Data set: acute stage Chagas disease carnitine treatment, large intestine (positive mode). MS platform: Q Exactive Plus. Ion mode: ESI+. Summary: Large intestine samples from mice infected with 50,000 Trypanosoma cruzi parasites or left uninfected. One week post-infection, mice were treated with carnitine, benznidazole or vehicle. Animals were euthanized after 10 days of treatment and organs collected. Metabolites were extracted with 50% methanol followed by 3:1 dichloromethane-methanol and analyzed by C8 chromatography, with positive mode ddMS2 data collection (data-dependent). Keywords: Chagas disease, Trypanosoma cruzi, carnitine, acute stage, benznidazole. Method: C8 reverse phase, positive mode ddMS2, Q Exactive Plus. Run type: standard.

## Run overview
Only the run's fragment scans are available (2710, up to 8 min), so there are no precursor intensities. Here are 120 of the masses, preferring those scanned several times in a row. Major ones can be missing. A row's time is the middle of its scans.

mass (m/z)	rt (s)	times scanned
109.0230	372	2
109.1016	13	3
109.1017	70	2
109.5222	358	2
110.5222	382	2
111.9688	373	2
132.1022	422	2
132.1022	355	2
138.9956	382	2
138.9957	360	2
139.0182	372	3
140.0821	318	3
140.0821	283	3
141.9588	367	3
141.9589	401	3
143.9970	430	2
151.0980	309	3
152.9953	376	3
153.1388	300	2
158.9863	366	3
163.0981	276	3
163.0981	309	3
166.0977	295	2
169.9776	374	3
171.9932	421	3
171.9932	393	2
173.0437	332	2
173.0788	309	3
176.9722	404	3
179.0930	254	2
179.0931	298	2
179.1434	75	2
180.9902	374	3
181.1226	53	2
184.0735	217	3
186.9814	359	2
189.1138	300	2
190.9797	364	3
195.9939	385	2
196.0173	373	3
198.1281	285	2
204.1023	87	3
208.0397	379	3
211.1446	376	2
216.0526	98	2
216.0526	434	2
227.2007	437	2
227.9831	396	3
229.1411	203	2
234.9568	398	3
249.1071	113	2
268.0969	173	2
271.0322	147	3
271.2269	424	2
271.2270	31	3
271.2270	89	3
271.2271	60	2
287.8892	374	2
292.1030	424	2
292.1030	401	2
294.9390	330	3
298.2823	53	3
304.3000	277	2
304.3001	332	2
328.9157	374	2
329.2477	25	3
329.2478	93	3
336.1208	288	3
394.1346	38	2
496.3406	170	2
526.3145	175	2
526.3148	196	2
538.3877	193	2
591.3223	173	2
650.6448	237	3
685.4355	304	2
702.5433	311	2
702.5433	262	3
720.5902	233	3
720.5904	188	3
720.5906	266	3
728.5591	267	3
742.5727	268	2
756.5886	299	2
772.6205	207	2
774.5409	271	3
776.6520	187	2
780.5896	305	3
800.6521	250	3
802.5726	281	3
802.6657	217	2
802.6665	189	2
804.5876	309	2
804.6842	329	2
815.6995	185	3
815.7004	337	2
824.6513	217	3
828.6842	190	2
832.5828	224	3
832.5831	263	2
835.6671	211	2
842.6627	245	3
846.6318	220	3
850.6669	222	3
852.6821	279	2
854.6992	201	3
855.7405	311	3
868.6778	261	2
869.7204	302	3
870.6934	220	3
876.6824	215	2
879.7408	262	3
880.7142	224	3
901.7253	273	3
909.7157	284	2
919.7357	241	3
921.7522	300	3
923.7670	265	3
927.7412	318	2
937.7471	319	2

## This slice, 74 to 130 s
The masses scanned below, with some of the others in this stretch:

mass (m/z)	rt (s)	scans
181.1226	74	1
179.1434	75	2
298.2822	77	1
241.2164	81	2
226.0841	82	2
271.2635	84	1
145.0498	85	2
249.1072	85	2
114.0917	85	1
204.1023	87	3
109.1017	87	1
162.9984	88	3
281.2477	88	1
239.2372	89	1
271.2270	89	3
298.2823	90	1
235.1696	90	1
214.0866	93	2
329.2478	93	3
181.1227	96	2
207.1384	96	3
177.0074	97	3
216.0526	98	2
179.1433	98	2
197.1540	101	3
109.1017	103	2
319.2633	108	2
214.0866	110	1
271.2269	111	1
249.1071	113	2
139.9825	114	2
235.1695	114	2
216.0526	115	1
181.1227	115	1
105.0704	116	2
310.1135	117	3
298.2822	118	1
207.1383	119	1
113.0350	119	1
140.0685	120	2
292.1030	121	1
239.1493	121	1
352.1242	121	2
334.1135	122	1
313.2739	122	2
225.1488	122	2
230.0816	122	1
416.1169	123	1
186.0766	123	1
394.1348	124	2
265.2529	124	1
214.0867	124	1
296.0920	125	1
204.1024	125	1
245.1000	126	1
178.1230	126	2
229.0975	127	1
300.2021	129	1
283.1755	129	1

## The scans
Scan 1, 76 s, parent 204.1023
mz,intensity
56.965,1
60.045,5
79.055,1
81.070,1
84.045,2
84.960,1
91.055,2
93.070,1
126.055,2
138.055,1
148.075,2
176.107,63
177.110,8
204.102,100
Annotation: Composition C12H14NO2+; not identified further. Confidence 0.99.
Peak formulas, by exact mass: 60.045 = C2H6NO+; 176.107 = C11H14NO+ (CO lost); 204.102 = precursor

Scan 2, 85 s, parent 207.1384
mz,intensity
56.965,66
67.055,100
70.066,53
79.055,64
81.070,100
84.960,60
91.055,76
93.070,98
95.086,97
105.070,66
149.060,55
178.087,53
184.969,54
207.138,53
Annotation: Small ions: 105.070 C8H9+, 95.086 C7H11+, 93.070 C7H9+, 91.055 C7H7+, 81.070 C6H9+, 79.055 C6H7+, 70.066 C4H8N+, 67.055 C5H7+.

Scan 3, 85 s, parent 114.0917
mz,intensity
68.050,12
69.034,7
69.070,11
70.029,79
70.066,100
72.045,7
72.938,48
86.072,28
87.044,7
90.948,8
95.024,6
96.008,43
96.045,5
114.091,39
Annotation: C6H12NO+; most likely C6H11NO as [M+H]+. No structure assigned. Confidence 0.87.
Peak formulas, by exact mass: 68.050 = C4H6N+ (C2H6O lost); 69.034 = C4H5O+ (C2H7N lost); 69.070 = C5H9+ (CH3NO lost); 70.029 = C3H4NO+ (C3H8 lost); 70.066 = C4H8N+ (C2H4O lost); 72.045 = C3H6NO+ (C3H6 lost); 114.091 = precursor
Ranked candidates: Aminocaproic acid, NCCCCCC(=O)O as [M+H-H2O]+: 0.07; 2,4,5-trimethyl-2,5-dihydro-1,3-oxazole, CC1=NC(C)OC1C as [M+H]+: 0.04; 2-[[(1E)-buta-1,3-dienyl]amino]ethanol, C=CC=CNCCO as [M+H]+: 0.03; none of these: 0.86

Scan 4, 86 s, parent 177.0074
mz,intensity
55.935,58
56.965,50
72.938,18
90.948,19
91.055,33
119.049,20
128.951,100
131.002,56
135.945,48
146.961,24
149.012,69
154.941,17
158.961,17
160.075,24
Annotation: Reads as iron adduct ion (FeC2H9N4O2+). Confidence 0.94.

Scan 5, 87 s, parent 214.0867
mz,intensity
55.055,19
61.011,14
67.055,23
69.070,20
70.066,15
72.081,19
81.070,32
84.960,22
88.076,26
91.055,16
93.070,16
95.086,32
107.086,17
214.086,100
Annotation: Tentative formulas, best first: C13H12NO2+ 0.80. If C13H12NO2+: fragments: 93.070 C7H9+, 91.055 C7H7+, 67.055 C5H7+, 55.055 C4H7+.

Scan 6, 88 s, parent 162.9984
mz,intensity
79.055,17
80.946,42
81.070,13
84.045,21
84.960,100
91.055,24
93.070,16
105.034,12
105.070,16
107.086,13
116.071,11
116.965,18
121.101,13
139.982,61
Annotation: Reads as inorganic or metal-containing ion. A better scan would help confirm this. Confidence 0.78.

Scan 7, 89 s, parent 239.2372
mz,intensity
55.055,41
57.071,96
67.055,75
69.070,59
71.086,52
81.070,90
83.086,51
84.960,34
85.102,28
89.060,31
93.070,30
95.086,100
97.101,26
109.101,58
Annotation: Small ions: 109.101 C8H13+, 97.101 C7H13+, 95.086 C7H11+, 85.102 C6H13+, 83.086 C6H11+, 81.070 C6H9+, 71.086 C5H11+, 69.070 C5H9+, 67.055 C5H7+.

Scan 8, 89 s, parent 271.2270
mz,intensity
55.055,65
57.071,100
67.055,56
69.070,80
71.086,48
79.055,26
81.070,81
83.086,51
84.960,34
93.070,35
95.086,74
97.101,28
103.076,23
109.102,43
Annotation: Ion formula probably C16H31O3+. Confidence 0.50.
Peak formulas, by exact mass: 55.055 = C4H7+; 57.071 = C4H9+; 67.055 = C5H7+; 69.070 = C5H9+; 71.086 = C5H11+; 79.055 = C6H7+; 81.070 = C6H9+; 83.086 = C6H11+; 93.070 = C7H9+; 95.086 = C7H11+; 97.101 = C7H13+; 103.076 = C5H11O2+; 109.102 = C8H13+

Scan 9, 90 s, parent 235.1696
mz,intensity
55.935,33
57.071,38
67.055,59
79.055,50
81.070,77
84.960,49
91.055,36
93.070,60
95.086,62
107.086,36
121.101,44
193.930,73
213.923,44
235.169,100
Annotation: Composition C15H23O2+; not identified further. Confidence 0.98.
Peak formulas, by exact mass: 57.071 = C4H9+; 67.055 = C5H7+; 79.055 = C6H7+; 81.070 = C6H9+; 91.055 = C7H7+; 93.070 = C7H9+; 95.086 = C7H11+; 107.086 = C8H11+; 121.101 = C9H13+; 235.169 = precursor

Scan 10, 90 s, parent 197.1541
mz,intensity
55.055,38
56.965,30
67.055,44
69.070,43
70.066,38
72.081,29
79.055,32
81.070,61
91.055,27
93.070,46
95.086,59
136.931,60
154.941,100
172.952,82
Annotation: Small ions: 95.086 C7H11+, 93.070 C7H9+, 81.070 C6H9+, 79.055 C6H7+, 69.070 C5H9+, 67.055 C5H7+.

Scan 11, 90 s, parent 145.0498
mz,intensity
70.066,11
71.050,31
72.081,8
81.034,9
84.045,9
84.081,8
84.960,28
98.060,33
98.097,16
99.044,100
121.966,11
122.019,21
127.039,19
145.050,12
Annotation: Neutral losses: H2O to 127.039, CH2O2 to 99.044, C2H2O3 to 71.050. Small ions: 127.039 C6H7O3+, 99.044 C5H7O2+, 84.045 C4H6NO+, 81.034 C5H5O+, 71.050 C4H7O+.

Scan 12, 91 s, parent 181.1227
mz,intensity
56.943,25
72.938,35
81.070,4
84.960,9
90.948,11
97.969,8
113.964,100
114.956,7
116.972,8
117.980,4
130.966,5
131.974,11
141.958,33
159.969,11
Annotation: Ion formula probably C11H17O2+. This spectrum alone may not be enough to confirm it. Some main peaks are unassigned, so the spectrum may be mixed.

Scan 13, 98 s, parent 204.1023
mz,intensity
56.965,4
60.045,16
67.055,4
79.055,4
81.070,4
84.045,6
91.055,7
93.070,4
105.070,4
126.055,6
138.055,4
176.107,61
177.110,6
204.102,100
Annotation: Composition C12H14NO2+; not identified further. Confidence 0.99.
Peak formulas, by exact mass: 60.045 = C2H6NO+; 67.055 = C5H7+; 79.055 = C6H7+; 81.070 = C6H9+; 84.045 = C4H6NO+; 91.055 = C7H7+; 93.070 = C7H9+; 105.070 = C8H9+ (C4H5NO2 lost); 126.055 = C6H8NO2+ (C6H6 lost); 138.055 = C7H8NO2+ (C5H6 lost); 176.107 = C11H14NO+ (CO lost); 204.102 = precursor

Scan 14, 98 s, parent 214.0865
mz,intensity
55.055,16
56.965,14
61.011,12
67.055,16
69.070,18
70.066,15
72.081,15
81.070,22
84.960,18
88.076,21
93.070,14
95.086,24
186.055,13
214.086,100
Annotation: Neutral losses: C2H4 to 186.055. Tentative formulas, best first: C13H12NO2+ 0.83. If C13H12NO2+: assigned ions: 186.055 C11H8NO2+, 93.070 C7H9+, 67.055 C5H7+, 55.055 C4H7+.

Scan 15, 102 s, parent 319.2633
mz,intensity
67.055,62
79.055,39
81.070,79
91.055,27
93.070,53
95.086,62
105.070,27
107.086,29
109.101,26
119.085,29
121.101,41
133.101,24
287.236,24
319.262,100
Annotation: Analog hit: FA 20:3;O | [M+H-H2O]+ | delta +14.0157 | +CH2. That gives C21H35O2+. Reads as one more CH2 (methylated form or homolog). The scaffold is a hypothesis.
Peak formulas, by exact mass: 67.055 = C5H7+; 79.055 = C6H7+; 81.070 = C6H9+; 91.055 = C7H7+; 93.070 = C7H9+; 95.086 = C7H11+; 105.070 = C8H9+; 107.086 = C8H11+; 109.101 = C8H13+; 119.085 = C9H11+; 121.101 = C9H13+; 133.101 = C10H13+; 319.262 = precursor

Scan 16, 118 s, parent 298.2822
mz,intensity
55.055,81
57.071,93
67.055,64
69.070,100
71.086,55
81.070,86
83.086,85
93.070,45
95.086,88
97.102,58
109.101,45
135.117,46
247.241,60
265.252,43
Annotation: Ion formula probably C19H37O2+. What was isolated is the M+1 isotope of that ion. Confidence 0.53.

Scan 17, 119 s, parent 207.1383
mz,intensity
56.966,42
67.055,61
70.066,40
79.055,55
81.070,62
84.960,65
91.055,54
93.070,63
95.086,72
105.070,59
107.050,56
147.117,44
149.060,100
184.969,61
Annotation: Neutral losses: C2H4O2 to 147.117. Small ions: 147.117 C11H15+, 107.050 C7H7O+, 105.070 C8H9+, 95.086 C7H11+, 93.070 C7H9+, 91.055 C7H7+, 81.070 C6H9+, 79.055 C6H7+, 70.066 C4H8N+, 67.055 C5H7+.

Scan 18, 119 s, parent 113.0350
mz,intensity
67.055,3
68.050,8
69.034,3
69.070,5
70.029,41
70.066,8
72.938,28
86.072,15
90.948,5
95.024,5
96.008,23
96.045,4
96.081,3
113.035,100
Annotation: Tentatively Uracil, O=c1cc[nH]c(=O)[nH]1 or a related isomer (C4H4N2O2, [M+H]+). Confidence 0.65. Class: Diazines.
Peak formulas, by exact mass: 70.029 = C3H4NO+ (HNCO lost); 95.024 = C4H3N2O+ (H2O lost); 96.008 = C4H2NO2+ (NH3 lost); 113.035 = precursor
Ranked candidates for C4H4N2O2 [M+H]+: Uracil, O=c1cc[nH]c(=O)[nH]1: 0.41; none of these: 0.59

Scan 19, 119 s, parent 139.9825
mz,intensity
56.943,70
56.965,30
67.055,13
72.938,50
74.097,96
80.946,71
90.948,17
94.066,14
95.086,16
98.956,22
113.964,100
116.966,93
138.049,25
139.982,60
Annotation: Reads as inorganic or metal-containing ion. Confidence 0.80.

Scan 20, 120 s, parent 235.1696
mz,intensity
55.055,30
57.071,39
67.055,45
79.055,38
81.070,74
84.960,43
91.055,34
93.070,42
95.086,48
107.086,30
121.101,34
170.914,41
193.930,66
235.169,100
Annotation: Composition C15H23O2+; not identified further. Confidence 0.98.
Peak formulas, by exact mass: 55.055 = C4H7+; 57.071 = C4H9+; 67.055 = C5H7+; 79.055 = C6H7+; 81.070 = C6H9+; 91.055 = C7H7+; 93.070 = C7H9+; 95.086 = C7H11+; 107.086 = C8H11+; 121.101 = C9H13+; 235.169 = precursor

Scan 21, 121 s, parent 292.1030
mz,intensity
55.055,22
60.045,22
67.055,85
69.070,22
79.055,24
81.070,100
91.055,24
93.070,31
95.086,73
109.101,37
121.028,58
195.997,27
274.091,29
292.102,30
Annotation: Composition C11H18NO8+; not identified further. Another ion of the same compound would help confirm this. Confidence 0.98.
Peak formulas, by exact mass: 55.055 = C4H7+; 60.045 = C2H6NO+; 67.055 = C5H7+; 69.070 = C5H9+; 79.055 = C6H7+; 81.070 = C6H9+; 91.055 = C7H7+; 93.070 = C7H9+; 95.086 = C7H11+; 109.101 = C8H13+; 121.028 = C7H5O2+; 292.102 = precursor

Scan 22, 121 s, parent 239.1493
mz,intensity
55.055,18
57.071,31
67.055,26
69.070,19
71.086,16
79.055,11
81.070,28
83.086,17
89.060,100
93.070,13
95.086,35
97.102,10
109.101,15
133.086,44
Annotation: Composition C10H23O6+; not identified further. Confidence 0.98.
Peak formulas, by exact mass: 55.055 = C4H7+; 57.071 = C4H9+; 67.055 = C5H7+; 69.070 = C5H9+; 71.086 = C5H11+; 79.055 = C6H7+; 81.070 = C6H9+; 83.086 = C6H11+; 89.060 = C4H9O2+; 93.070 = C7H9+; 95.086 = C7H11+; 97.102 = C7H13+; 109.101 = C8H13+; 133.086 = C6H13O3+

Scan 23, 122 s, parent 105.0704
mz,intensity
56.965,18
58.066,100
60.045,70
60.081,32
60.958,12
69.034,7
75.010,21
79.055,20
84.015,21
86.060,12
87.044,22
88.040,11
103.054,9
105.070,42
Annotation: Small ions: 103.054 C8H7+, 79.055 C6H7+.

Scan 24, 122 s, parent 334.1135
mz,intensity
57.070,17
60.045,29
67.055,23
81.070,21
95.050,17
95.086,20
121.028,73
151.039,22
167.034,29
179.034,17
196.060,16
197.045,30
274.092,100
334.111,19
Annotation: Composition C13H20NO9+; not identified further. Confidence 0.99.
Peak formulas, by exact mass: 57.070 = C4H9+; 60.045 = C2H6NO+; 67.055 = C5H7+; 81.070 = C6H9+; 95.050 = C6H7O+; 95.086 = C7H11+; 121.028 = C7H5O2+; 151.039 = C8H7O3+; 167.034 = C8H7O4+; 179.034 = C9H7O4+; 196.060 = C9H10NO4+; 197.045 = C9H9O5+; 334.111 = precursor

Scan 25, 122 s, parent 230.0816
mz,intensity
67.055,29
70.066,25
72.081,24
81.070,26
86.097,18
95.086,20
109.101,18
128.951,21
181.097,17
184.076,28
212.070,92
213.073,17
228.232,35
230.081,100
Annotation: Neutral losses: H2O to 212.070, CH2O2 to 184.076. Small ions: 81.070 C6H9+, 72.081 C4H10N+, 67.055 C5H7+.

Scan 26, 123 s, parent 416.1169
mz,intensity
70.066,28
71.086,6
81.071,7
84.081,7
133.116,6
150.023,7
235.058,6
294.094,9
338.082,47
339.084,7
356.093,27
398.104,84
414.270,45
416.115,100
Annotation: Composition C15H23NNaO11+; not identified further. Another ion of the same compound would help confirm this.

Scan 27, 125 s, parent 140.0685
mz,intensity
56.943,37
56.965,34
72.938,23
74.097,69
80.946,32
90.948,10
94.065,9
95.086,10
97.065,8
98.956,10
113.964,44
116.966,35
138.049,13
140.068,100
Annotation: Reads as inorganic or metal-containing ion. A better scan would help confirm this. Confidence 0.78.

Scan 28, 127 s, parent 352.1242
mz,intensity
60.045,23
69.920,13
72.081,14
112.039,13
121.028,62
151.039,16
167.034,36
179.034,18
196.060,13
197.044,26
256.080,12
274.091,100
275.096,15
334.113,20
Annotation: C13H22NO10+; most likely C13H21NO10 as [M+H]+. No structure assigned. Confidence 0.94. Class: Organooxygen compounds.
Peak formulas, by exact mass: 60.045 = C2H6NO+; 72.081 = C4H10N+; 112.039 = C5H6NO2+; 121.028 = C7H5O2+; 151.039 = C8H7O3+; 167.034 = C8H7O4+; 179.034 = C9H7O4+
Ranked candidates for C13H21NO10 [M+H]+: N-Acetyl-9-O-acetylneuraminic acid, CC(=O)NC1C(O)CC(O)(C(=O)O)OC1C(O)C(O)COC(C)=O: 0.28; CC(=O)NC1C(OC(C)=O)CC(O)(C(=O)O)OC1C(O)C(O)CO: 0.12; 7-O-Acetyl-N-acetylneuraminic acid, CC(=O)NC1C(O)CC(O)(C(=O)O)OC1C(OC(C)=O)C(O)CO: 0.07; CC(=O)NC1C(O)CC(OC(C)=O)(C(=O)O)OC1C(O)C(O)CO: 0.04; CC(=O)N(C(C)=O)C1C(O)CC(O)(C(=O)O)OC1C(O)C(O)CO: 0.03; none of these: 0.46

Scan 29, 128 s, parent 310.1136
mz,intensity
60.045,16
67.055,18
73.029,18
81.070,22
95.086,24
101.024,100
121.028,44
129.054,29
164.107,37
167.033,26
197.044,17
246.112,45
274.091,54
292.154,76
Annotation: [M+H]+ of C11H19NO9; probably N-acetylneuraminate, CC(=O)NC1C(O)CC(O)(C(=O)O)OC1C(O)C(O)CO or a near isomer. Confidence 0.82.
Peak formulas, by exact mass: 60.045 = C2H6NO+; 67.055 = C5H7+; 73.029 = C3H5O2+; 81.070 = C6H9+; 95.086 = C7H11+; 101.024 = C4H5O3+; 121.028 = C7H5O2+; 129.054 = C6H9O3+; 164.107 = C10H14NO+; 167.033 = C8H7O4+; 197.044 = C9H9O5+
Ranked candidates for C11H19NO9 [M+H]+: N-acetylneuraminate, CC(=O)NC1C(O)CC(O)(C(=O)O)OC1C(O)C(O)CO: 0.48; Aceneuramic acid, CC(=O)NC(C(O)CC(=O)C(=O)O)C(O)C(O)C(O)CO: 0.17; CC(=O)NC1C(O)CC2(OC1C(O)C(O)CO)OC2(O)O: 0.05; CN(C=O)C1C(O)CC(O)(C(=O)O)OC1C(O)C(O)CO: 0.05; CC(=O)NC1C(O)CC(O)(C(=O)O)OC(CO)C(O)C1O: 0.03; none of these: 0.22

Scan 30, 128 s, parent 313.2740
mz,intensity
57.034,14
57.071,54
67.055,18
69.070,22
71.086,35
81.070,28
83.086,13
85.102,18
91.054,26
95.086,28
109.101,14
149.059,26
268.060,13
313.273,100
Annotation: Small ions: 109.101 C8H13+, 95.086 C7H11+, 91.054 C7H7+, 85.102 C6H13+, 83.086 C6H11+, 81.070 C6H9+, 71.086 C5H11+, 69.070 C5H9+, 67.055 C5H7+, 57.034 C3H5O+.

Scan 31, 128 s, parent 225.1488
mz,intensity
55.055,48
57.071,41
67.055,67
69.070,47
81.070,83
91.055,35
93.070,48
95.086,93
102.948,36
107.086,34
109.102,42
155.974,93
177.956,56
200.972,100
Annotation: Small ions: 109.102 C8H13+, 107.086 C8H11+, 95.086 C7H11+, 93.070 C7H9+, 91.055 C7H7+, 81.070 C6H9+, 69.070 C5H9+, 67.055 C5H7+.

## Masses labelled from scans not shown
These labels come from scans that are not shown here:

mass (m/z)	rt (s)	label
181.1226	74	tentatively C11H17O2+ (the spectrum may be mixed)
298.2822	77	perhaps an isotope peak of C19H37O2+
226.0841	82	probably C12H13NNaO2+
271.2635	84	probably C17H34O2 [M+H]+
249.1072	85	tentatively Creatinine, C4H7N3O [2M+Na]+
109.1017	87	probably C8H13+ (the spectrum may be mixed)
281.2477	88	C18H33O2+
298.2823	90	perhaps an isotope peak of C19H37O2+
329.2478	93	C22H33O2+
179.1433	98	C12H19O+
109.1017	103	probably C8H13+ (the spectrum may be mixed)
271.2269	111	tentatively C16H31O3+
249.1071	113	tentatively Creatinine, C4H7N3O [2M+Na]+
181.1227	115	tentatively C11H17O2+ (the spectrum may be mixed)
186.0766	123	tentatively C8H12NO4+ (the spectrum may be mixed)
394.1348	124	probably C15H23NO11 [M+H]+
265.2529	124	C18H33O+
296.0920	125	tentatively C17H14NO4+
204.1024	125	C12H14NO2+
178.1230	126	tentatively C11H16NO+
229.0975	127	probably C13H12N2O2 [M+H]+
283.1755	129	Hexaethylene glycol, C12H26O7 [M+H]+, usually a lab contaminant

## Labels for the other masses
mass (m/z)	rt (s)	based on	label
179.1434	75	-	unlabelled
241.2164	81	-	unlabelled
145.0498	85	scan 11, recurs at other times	unlabelled (perhaps background, or a peak's tail)
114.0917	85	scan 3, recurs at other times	probably C6H11NO [M+H]+ (perhaps background, or a peak's tail)
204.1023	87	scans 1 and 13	C12H14NO2+
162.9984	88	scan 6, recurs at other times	probably an inorganic or metal-containing ion (perhaps background, or a peak's tail)
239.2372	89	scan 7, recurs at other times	unlabelled (perhaps background, or a peak's tail)
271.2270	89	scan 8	tentatively C16H31O3+
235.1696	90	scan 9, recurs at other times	C15H23O2+ (perhaps background, or a peak's tail)
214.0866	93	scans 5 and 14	unlabelled
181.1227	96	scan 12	tentatively C11H17O2+ (the spectrum may be mixed)
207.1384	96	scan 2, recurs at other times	unlabelled (perhaps background, or a peak's tail)
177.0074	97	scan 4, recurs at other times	probably an iron adduct ion (perhaps background, or a peak's tail)
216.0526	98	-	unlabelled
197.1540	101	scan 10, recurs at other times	unlabelled (perhaps background, or a peak's tail)
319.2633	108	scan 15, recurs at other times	C21H35O2+ (perhaps background, or a peak's tail)
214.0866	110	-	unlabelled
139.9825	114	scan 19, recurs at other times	probably an inorganic or metal-containing ion (perhaps background, or a peak's tail)
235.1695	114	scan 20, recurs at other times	C15H23O2+ (perhaps background, or a peak's tail)
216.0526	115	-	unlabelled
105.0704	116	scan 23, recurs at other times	unlabelled (perhaps background, or a peak's tail)
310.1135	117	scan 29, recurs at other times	likely N-acetylneuraminate or an isomer, C11H19NO9 [M+H]+ (perhaps background, or a peak's tail)
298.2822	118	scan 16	perhaps an isotope peak of C19H37O2+
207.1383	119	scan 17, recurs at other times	unlabelled (perhaps background, or a peak's tail)
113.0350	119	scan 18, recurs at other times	tentatively Uracil or an isomer, C4H4N2O2 [M+H]+ (perhaps background, or a peak's tail)
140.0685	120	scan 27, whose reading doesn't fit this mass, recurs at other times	unlabelled (perhaps background, or a peak's tail)
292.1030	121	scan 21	probably C11H18NO8+
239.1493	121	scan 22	C10H23O6+
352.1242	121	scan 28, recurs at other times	probably C13H21NO10 [M+H]+ (perhaps background, or a peak's tail)
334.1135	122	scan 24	C13H20NO9+
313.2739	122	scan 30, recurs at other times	unlabelled (perhaps background, or a peak's tail)
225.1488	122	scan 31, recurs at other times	unlabelled (perhaps background, or a peak's tail)
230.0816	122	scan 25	unlabelled
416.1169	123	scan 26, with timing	probably [M+Na]+ of the molecule that gives 394.1348 (C15H23NO11)
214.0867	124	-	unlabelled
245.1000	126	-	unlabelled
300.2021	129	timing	probably [M+NH4]+ of the molecule that gives 283.1755 (Hexaethylene glycol), usually a lab contaminant

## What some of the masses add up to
- At 124 s, 2 masses probably come from one molecule, C15H23NO11: 394.1348 [M+H]+ and 416.1169 [M+Na]+.
- At 129 s, 2 masses probably come from one molecule, Hexaethylene glycol (C12H26O7), usually a lab contaminant: 283.1755 [M+H]+ and 300.2021 [M+NH4]+.